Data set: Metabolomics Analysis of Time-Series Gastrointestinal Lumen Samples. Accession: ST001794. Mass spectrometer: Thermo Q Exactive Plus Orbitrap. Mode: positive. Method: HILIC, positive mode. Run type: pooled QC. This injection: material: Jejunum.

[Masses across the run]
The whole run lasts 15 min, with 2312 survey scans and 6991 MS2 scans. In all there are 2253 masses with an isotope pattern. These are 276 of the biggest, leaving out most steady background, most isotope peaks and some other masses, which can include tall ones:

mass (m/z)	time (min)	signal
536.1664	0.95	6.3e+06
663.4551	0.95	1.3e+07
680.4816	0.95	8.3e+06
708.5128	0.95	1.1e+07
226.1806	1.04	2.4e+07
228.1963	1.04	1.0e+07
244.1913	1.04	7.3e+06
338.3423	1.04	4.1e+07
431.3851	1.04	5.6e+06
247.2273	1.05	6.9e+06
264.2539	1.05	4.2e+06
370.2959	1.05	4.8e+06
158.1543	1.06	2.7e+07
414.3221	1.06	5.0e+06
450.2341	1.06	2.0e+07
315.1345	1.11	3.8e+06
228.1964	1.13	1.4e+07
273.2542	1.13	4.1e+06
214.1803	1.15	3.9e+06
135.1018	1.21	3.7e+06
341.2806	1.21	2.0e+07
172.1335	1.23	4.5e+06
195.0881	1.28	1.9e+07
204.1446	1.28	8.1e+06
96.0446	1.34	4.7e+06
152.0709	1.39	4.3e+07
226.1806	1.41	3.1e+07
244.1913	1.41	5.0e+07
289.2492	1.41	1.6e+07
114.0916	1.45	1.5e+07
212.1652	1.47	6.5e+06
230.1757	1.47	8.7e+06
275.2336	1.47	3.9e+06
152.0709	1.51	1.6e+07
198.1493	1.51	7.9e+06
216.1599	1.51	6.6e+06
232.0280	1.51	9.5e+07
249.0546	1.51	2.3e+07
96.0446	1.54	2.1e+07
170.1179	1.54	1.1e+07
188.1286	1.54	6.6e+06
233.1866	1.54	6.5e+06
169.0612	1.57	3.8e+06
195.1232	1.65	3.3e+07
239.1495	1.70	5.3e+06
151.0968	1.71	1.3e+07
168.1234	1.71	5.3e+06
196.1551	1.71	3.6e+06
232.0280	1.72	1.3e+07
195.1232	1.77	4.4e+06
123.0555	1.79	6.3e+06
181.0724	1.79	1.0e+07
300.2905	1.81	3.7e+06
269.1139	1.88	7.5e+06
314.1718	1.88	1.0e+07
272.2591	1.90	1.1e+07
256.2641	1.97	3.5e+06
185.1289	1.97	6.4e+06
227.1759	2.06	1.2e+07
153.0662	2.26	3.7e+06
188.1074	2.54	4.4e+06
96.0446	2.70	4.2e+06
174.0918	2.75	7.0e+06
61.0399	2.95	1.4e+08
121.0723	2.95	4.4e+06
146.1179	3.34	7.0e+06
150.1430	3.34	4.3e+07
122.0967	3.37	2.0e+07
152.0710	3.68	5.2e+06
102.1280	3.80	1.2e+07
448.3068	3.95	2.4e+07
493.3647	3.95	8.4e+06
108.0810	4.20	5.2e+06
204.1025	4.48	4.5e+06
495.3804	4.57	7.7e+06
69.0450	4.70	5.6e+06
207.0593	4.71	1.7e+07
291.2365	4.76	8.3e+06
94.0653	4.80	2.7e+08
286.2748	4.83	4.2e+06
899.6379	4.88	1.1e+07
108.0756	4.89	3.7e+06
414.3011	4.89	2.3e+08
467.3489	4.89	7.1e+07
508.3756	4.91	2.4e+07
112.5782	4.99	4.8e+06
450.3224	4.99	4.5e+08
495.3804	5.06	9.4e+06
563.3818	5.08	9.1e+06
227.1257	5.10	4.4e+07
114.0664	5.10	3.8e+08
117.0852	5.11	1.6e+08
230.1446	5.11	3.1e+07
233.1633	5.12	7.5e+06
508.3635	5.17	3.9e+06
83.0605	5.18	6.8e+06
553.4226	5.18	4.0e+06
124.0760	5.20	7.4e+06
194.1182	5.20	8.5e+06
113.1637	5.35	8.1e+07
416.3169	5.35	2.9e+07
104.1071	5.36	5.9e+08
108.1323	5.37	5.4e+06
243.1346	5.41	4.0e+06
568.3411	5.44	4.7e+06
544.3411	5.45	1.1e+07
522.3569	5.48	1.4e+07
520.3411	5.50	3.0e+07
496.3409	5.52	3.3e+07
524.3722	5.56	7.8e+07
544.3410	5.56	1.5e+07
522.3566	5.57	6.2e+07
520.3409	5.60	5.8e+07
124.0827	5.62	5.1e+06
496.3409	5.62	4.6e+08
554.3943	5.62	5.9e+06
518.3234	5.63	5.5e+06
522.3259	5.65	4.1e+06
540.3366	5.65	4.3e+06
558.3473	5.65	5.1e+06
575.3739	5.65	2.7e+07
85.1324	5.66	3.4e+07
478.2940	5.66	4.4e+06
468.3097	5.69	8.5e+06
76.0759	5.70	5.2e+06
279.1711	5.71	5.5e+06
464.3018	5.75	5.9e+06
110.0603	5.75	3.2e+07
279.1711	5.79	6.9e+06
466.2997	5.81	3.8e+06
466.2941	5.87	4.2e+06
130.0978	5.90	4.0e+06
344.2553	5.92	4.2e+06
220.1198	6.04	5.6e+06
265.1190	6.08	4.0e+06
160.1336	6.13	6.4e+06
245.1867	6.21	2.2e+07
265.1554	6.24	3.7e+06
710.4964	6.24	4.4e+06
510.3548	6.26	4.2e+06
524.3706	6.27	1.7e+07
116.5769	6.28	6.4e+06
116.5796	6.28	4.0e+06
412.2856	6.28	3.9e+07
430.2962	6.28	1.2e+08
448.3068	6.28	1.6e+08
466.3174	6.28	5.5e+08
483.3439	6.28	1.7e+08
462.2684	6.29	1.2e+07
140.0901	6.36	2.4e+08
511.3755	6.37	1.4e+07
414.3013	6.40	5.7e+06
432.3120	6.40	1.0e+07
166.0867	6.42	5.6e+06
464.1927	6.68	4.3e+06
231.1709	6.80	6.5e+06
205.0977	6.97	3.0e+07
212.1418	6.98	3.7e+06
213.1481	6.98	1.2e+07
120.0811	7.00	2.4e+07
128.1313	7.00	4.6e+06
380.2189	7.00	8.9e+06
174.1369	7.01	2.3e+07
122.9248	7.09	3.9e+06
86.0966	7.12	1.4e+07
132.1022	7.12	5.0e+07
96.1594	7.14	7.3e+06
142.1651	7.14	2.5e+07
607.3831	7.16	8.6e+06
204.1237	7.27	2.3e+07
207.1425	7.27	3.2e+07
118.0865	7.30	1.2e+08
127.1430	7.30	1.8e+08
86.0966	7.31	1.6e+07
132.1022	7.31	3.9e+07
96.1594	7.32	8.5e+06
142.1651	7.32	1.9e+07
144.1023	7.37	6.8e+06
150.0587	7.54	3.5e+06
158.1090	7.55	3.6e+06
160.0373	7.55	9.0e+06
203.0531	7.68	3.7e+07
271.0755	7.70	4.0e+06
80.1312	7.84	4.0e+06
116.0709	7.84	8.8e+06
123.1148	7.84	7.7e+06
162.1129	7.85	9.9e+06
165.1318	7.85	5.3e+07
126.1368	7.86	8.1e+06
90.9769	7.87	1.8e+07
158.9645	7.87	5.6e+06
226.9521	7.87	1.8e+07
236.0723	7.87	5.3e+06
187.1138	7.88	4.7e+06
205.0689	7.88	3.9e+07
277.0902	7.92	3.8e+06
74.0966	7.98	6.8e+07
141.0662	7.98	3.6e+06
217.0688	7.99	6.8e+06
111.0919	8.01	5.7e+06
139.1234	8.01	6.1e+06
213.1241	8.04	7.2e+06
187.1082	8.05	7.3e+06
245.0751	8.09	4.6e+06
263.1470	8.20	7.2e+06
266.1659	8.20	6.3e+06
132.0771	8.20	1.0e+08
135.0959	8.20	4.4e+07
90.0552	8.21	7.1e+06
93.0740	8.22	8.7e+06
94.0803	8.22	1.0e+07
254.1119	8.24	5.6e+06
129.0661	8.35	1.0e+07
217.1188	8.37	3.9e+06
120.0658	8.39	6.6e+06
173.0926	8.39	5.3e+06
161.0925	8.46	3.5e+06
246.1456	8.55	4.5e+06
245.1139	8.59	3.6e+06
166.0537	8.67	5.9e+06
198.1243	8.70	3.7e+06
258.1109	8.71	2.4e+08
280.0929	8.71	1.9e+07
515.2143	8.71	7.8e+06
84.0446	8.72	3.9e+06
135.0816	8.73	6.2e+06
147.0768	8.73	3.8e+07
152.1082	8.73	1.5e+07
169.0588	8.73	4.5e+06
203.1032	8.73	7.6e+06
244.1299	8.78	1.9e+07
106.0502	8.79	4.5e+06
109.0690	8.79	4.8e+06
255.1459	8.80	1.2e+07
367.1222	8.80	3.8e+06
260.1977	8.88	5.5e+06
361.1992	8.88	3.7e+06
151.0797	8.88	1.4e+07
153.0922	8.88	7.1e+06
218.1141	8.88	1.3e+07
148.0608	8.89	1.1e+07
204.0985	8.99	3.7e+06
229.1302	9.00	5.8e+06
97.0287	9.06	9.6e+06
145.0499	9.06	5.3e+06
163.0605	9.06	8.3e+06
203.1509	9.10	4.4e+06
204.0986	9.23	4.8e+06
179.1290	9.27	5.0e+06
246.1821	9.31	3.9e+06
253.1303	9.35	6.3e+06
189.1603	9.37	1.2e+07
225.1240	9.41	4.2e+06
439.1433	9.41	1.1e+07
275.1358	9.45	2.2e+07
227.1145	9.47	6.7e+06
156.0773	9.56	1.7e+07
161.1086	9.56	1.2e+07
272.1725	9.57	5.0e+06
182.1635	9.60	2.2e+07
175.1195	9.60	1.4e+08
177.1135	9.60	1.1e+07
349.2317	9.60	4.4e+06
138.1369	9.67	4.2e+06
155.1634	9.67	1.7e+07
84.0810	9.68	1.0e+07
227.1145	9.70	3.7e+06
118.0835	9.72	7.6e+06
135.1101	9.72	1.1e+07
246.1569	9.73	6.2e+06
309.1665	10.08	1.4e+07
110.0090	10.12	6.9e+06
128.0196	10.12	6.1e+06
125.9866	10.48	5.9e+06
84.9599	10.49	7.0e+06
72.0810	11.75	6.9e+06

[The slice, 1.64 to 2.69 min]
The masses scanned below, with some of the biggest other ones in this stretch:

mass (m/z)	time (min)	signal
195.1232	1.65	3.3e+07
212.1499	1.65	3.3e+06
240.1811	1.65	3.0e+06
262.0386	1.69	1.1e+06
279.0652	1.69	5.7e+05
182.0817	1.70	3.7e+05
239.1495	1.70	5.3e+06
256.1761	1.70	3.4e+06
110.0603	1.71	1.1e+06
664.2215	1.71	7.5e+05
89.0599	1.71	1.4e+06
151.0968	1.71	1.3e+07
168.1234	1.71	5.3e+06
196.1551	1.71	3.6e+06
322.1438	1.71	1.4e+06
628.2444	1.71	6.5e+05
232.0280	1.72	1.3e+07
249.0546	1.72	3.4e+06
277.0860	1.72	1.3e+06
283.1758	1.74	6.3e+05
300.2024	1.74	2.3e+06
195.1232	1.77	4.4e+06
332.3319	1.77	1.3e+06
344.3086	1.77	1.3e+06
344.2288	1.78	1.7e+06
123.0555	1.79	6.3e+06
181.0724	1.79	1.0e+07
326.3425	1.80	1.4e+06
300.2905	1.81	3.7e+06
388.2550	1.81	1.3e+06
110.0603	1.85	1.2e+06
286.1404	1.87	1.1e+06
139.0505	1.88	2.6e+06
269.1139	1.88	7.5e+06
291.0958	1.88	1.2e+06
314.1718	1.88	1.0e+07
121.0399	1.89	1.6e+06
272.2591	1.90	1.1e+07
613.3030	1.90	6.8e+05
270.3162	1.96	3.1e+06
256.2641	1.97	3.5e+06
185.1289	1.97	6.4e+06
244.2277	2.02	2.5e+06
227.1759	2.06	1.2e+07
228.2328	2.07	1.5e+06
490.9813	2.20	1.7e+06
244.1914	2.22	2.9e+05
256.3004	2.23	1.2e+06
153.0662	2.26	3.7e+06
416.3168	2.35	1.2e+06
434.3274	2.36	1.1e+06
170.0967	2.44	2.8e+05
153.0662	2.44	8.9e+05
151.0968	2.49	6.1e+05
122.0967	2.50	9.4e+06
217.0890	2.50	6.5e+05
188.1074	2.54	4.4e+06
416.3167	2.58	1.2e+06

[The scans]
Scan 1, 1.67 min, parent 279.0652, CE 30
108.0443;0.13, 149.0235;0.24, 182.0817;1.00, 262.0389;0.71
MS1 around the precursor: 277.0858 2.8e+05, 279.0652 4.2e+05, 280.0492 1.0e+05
Likely formula C9H11NO6S ([M+NH4]+, ion C9H15N2O6S+).
Ranked candidates for C9H11NO6S [M+NH4]+: (4-acetamido-2-methoxyphenyl) hydrogen sulfate, COc1cc(NC(C)=O)ccc1OS(=O)(=O)O (21%); COc1ccc(NC(C)=O)cc1OS(=O)(=O)O (in silico) (9%); 2-methoxyacetaminophen sulfate, COc1cc(OS(=O)(=O)O)ccc1NC(C)=O (4%); not listed (66%)
Assigned peaks: 108.0443 C6H6NO+; 149.0235 C8H5O3+; 182.0817 C9H12NO3+; 262.0389 C9H12NO6S+

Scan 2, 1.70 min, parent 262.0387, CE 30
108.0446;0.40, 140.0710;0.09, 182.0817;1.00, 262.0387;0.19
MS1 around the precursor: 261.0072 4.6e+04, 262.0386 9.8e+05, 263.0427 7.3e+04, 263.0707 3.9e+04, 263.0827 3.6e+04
Appears at about the same time as scan 1, and the two masses fit one molecule, C9H11NO6S, as [M+NH4]+ there and [M+H]+ here. The ion is then C9H12NO6S+.
Assigned peaks: 108.0446 C6H6NO+; 140.0710 C7H10NO2+; 182.0817 C9H12NO3+; 262.0387 C9H12NO6S+ precursor

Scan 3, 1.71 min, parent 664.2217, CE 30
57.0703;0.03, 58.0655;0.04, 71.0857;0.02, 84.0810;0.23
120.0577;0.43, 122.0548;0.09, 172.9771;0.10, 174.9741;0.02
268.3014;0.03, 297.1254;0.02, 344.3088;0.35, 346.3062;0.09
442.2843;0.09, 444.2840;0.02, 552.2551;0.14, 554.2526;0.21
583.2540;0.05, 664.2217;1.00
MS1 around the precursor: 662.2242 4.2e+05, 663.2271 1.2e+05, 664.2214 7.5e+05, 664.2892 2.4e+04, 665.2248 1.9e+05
Low-mass fragments fit 84.0810 C5H10N+, 58.0655 C3H8N+, 57.0703 C4H9+.

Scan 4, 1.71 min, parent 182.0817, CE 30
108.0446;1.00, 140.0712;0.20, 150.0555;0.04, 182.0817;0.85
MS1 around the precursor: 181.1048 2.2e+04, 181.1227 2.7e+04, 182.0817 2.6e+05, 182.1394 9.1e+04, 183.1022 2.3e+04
Tentatively N-(4-hydroxy-3-methoxyphenyl)acetamide, COc1cc(NC(C)=O)ccc1O (C9H11NO3, [M+H]+).
Ranked candidates for C9H11NO3 [M+H]+: N-(4-hydroxy-3-methoxyphenyl)acetamide, COc1cc(NC(C)=O)ccc1O (53%); N-(3-hydroxy-4-methoxyphenyl)acetamide, COc1ccc(NC(C)=O)cc1O (9%); not listed (38%)
Assigned peaks: 108.0446 C6H6NO+; 140.0712 C7H10NO2+; 150.0555 C8H8NO2+; 182.0817 C9H12NO3+ precursor

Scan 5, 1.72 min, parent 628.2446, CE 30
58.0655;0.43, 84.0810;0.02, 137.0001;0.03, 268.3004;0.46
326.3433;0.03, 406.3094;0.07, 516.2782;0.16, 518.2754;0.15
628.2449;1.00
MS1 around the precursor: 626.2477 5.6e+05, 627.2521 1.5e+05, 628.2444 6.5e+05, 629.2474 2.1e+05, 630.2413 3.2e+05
Low-mass fragments fit 84.0810 C5H10N+, 58.0655 C3H8N+.

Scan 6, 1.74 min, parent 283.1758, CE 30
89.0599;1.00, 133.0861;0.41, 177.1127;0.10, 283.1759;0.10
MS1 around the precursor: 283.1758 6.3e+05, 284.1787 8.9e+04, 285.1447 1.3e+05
Neutral formula C12H26O7 ([M+H]+); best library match Hexaethylene glycol, SMILES OCCOCCOCCOCCOCCOCCO.
Assigned peaks: 89.0599 C4H9O2+ from *CCOCCO; 133.0861 C6H13O3+ from *CCOCCOCCO; 177.1127 C8H17O4+ from *CCOCCOCCOCCO; 283.1759 C12H27O7+ precursor

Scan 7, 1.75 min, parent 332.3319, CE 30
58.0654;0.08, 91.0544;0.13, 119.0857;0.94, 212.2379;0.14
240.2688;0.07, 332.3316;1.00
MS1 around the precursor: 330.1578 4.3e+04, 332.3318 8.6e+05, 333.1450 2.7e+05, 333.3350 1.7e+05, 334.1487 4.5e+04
The ion is C23H42N+.
Assigned peaks: 58.0654 C3H8N+; 91.0544 C7H7+; 119.0857 C9H11+; 212.2379 C14H30N+; 240.2688 C16H34N+; 332.3316 C23H42N+ precursor

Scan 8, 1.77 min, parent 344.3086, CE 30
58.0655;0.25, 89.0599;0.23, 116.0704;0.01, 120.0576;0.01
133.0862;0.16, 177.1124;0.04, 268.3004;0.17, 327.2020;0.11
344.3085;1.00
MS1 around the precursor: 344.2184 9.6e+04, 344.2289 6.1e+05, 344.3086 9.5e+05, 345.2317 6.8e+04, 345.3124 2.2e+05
Low-mass fragments fit 133.0862 C6H13O3+, 89.0599 C4H9O2+, 58.0655 C3H8N+.

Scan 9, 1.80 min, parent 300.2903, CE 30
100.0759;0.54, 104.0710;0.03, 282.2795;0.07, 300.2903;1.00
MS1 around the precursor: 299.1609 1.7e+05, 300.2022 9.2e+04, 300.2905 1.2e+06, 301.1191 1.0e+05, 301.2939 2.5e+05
Probably SPB 18:1;O2, C18H37NO2, as [M+H]+.
Assigned peaks: 100.0759 C5H10NO+; 104.0710 C4H10NO2+; 282.2795 C18H36NO+; 300.2903 C18H38NO2+ precursor

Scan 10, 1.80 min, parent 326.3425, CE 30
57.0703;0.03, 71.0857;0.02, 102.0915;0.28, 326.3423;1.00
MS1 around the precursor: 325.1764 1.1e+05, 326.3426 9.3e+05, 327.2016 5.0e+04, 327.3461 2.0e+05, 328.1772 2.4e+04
Tentatively 4-hexadecyl-4-methylmorpholin-4-ium, CCCCCCCCCCCCCCCC[N+]1(C)CCOCC1 or a related isomer (C21H44NO, [M]+).
Assigned peaks: 57.0703 C4H9+; 71.0857 C5H11+; 102.0915 C5H12NO+; 326.3423 C21H44NO+ precursor

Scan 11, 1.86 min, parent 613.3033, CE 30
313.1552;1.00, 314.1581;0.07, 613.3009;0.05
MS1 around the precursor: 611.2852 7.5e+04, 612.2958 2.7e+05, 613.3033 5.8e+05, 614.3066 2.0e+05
Tentatively C=CC1=C(C)C(=Cc2[nH]c(Cc3[nH]c(C=C4NC(=O)C(C=C)=C4C)c(C)c3CCC(=O)OC)c(CCC(=O)OC)c2C)NC1=O or a related isomer (C35H40N4O6, [M+H]+). Likely class: Tetrapyrroles and derivatives.
Assigned peaks: 313.1552 C18H21N2O3+; 613.3009 C35H41N4O6+ precursor

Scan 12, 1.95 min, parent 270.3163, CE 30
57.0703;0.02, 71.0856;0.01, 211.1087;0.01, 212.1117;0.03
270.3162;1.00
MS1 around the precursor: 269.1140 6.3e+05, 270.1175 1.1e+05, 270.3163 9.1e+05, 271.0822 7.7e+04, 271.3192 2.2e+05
The ion is C18H40N+.

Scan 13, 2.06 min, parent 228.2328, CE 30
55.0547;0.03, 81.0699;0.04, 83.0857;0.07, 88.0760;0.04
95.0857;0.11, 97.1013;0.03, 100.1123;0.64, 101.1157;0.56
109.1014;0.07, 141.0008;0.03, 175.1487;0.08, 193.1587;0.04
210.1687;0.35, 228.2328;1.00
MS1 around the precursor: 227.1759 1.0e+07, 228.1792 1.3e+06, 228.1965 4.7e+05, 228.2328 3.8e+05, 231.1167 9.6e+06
Ion formula probably C14H30NO+. The spectrum may be mixed.

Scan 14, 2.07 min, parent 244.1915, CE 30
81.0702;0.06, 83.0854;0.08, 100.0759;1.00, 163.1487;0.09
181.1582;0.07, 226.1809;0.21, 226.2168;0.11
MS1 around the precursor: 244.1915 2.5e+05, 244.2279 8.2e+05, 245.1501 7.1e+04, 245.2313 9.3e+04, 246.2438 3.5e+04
Likely formula C13H25NO3 ([M+H]+, ion C13H26NO3+). The spectrum may be mixed.
Ranked candidates for C13H25NO3 [M+H]+: 13-amino-13-oxotridecanoic acid, NC(=O)CCCCCCCCCCCC(=O)O (in silico) (9%); N-Undecanoylglycine, CCCCCCCCCCC(=O)NCC(=O)O (5%); not listed (86%)
Assigned peaks: 81.0702 C6H9+; 83.0854 C6H11+; 100.0759 C5H10NO+; 163.1487 C12H19+; 181.1582 C12H21O+; 226.1809 C13H24NO2+

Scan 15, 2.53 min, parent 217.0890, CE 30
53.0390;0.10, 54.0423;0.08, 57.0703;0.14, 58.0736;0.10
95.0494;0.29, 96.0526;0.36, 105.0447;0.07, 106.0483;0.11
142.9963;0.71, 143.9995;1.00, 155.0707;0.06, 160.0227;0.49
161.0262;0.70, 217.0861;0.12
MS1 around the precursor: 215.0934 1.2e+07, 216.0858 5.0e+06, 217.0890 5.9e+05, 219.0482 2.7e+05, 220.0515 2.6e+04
Reads as magnesium adduct ion (MgC4H16N3O4Na+).

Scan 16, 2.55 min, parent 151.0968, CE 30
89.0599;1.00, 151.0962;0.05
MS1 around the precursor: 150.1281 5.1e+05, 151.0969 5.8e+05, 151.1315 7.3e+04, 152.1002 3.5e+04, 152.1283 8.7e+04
Tentatively Triethylene glycol, OCCOCCOCCO or a related isomer (C6H14O4, [M+H]+). Likely class: Organooxygen compounds.
Ranked candidates for C6H14O4 [M+H]+: Triethylene glycol, OCCOCCOCCO (46%); not listed (54%)
Assigned peaks: 89.0599 C4H9O2+; 151.0962 C6H15O4+ precursor

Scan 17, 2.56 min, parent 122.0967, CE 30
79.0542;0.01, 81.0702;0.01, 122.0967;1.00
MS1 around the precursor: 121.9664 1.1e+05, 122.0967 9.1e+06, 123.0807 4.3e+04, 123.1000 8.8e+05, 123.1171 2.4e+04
The ion is C8H12N+. This scan alone may not settle the call.
Assigned peaks: 79.0542 C6H7+; 81.0702 C6H9+; 122.0967 C8H12N+ precursor

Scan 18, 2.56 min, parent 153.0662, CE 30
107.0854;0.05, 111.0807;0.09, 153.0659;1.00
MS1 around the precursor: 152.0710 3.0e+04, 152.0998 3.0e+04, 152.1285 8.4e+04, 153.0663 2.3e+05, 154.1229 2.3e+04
The ion is C7H9N2O2+. This scan alone may not settle the call.

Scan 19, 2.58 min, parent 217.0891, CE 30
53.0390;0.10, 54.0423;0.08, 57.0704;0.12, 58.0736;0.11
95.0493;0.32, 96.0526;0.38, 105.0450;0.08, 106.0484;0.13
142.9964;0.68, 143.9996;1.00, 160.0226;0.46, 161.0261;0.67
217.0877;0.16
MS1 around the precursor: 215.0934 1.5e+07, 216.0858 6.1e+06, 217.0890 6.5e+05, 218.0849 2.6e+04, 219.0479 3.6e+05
Reads as magnesium adduct ion (MgC4H16N3O4Na+).

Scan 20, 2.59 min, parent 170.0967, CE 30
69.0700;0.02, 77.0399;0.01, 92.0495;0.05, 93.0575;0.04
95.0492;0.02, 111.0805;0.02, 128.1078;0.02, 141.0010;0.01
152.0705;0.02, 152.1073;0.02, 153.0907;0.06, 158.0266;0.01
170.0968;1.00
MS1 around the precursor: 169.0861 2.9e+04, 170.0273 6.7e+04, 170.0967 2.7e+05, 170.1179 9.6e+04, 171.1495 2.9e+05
The ion is C12H12N+.

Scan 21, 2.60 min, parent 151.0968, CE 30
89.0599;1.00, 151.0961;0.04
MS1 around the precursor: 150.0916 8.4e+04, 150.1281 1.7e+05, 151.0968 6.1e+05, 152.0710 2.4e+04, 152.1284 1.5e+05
[M+H]+ of C6H14O4, probably Triethylene glycol, OCCOCCOCCO. Likely class: Organooxygen compounds.
Ranked candidates for C6H14O4 [M+H]+: Triethylene glycol, OCCOCCOCCO (77%); not listed (23%)
Assigned peaks: 89.0599 C4H9O2+ from *CCOCCO; 151.0961 C6H15O4+ precursor

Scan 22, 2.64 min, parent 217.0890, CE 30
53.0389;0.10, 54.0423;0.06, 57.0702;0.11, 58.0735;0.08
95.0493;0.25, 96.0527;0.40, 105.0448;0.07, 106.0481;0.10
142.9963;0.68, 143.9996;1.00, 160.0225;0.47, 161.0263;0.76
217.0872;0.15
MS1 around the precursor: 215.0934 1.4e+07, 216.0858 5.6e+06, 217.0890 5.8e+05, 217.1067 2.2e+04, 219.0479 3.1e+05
Reads as magnesium adduct ion (MgC4H16N3O4Na+).

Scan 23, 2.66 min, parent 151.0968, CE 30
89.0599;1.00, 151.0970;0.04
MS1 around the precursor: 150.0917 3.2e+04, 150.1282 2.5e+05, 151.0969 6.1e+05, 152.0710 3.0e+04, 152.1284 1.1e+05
Likely formula C6H14O4 ([M+H]+, ion C6H15O4+).
Ranked candidates for C6H14O4 [M+H]+: Triethylene glycol, OCCOCCOCCO (41%); not listed (59%)
Assigned peaks: 89.0599 C4H9O2+; 151.0970 C6H15O4+ precursor

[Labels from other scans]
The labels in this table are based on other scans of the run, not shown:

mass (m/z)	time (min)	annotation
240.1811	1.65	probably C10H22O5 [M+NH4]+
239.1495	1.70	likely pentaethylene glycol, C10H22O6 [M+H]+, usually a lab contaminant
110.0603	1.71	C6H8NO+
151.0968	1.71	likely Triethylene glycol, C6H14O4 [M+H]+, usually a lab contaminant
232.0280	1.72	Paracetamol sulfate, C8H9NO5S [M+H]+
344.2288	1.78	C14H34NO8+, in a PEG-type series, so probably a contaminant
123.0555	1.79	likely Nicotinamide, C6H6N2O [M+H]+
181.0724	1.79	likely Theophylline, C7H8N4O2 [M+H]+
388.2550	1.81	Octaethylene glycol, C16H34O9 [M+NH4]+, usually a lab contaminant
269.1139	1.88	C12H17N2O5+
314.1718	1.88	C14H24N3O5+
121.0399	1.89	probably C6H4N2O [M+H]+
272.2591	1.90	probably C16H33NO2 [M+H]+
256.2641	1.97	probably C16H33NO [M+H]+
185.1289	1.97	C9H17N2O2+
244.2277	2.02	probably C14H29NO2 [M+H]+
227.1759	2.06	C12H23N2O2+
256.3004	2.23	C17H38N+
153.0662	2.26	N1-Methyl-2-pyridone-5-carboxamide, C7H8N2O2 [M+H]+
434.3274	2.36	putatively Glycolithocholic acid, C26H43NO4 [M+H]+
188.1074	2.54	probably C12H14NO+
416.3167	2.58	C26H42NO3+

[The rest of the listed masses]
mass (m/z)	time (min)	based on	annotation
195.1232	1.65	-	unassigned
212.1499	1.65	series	probably an ethoxylated polymer, one of a series with steps of C2H4O
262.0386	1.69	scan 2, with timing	probably [M+H]+ of the molecule that gives 279.0652 (C9H11NO6S)
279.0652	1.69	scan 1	probably C9H11NO6S [M+NH4]+
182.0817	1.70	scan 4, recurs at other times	tentatively N-(4-hydroxy-3-methoxyphenyl)acetamide, C9H11NO3 [M+H]+ (perhaps background, or a peak's tail)
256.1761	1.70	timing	probably [M+NH4]+ of the molecule that gives 239.1495 (likely pentaethylene glycol), usually a lab contaminant
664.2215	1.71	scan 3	unassigned
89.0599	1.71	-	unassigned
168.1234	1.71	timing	probably [M+NH4]+ of the molecule that gives 151.0968 (likely Triethylene glycol), usually a lab contaminant
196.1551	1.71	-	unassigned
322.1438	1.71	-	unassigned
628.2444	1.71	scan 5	unassigned
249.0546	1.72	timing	probably [M+NH4]+ of the molecule that gives 232.0280 (Paracetamol sulfate)
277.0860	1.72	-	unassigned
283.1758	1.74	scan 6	putatively Hexaethylene glycol, C12H26O7 [M+H]+, usually a lab contaminant
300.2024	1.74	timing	probably [M+NH4]+ of the molecule that gives 283.1758 (putatively Hexaethylene glycol), usually a lab contaminant
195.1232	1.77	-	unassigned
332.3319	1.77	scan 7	C23H42N+
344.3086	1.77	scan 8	unassigned
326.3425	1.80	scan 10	tentatively 4-hexadecyl-4-methylmorpholin-4-ium or an isomer, C21H44NO [M]+, usually a lab contaminant
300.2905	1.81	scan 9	likely SPB 18:1;O2, C18H37NO2 [M+H]+
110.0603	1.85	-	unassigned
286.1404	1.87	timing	probably [M+NH4]+ of the molecule that gives 269.1139 (C12H16N2O5)
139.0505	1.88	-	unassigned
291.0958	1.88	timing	probably [M+Na]+ of the molecule that gives 269.1139 (C12H16N2O5)
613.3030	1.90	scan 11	tentatively C=CC1=C(C)C(=Cc2[nH]c(Cc3[nH]c(C=C4NC(=O)C(C=C)=C4C)c(C)c3CCC(=O)OC)c(CCC(=O)OC)c2C)NC1=O or an isomer, C35H40N4O6 [M+H]+
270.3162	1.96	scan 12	probably C18H40N+
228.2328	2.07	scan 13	tentatively C14H30NO+ (the spectrum may be mixed)
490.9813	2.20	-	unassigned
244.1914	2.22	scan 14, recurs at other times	probably C13H25NO3 [M+H]+ (the spectrum may be mixed) (perhaps background, or a peak's tail)
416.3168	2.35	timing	probably [M+H-H2O]+ of the molecule that gives 434.3274 (putatively Glycolithocholic acid)
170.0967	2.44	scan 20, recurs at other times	probably C12H12N+ (perhaps background, or a peak's tail)
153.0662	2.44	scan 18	probably C7H9N2O2+
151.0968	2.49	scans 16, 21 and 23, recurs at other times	likely Triethylene glycol, C6H14O4 [M+H]+, usually a lab contaminant (perhaps background, or a peak's tail)
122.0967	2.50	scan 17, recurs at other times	probably C8H12N+ (perhaps background, or a peak's tail)
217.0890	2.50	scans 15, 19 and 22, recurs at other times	probably a magnesium adduct ion (perhaps background, or a peak's tail)

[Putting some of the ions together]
- At 1.69 min, 2 masses probably come from one molecule, C9H11NO6S: 279.0652 [M+NH4]+ and 262.0386 [M+H]+.
- At 1.70 min, 2 masses probably come from one molecule, likely pentaethylene glycol (C10H22O6), usually a lab contaminant: 239.1495 [M+H]+ and 256.1761 [M+NH4]+.
- At 1.71 min, 2 masses probably come from one molecule, likely Triethylene glycol (C6H14O4), usually a lab contaminant: 151.0968 [M+H]+ and 168.1234 [M+NH4]+.
- At 1.72 min, 2 masses probably come from one molecule, Paracetamol sulfate (C8H9NO5S): 232.0280 [M+H]+ and 249.0546 [M+NH4]+.
- At 1.74 min, 2 masses probably come from one molecule, putatively Hexaethylene glycol (C12H26O7), usually a lab contaminant: 283.1758 [M+H]+ and 300.2024 [M+NH4]+.
- At 1.88 min, 3 masses probably come from one molecule, C12H16N2O5: 269.1139 [M+H]+, 291.0958 [M+Na]+ and 286.1404 [M+NH4]+.
- At 2.36 min, 2 masses probably come from one molecule, putatively Glycolithocholic acid (C26H43NO4): 434.3274 [M+H]+ and 416.3168 [M+H-H2O]+.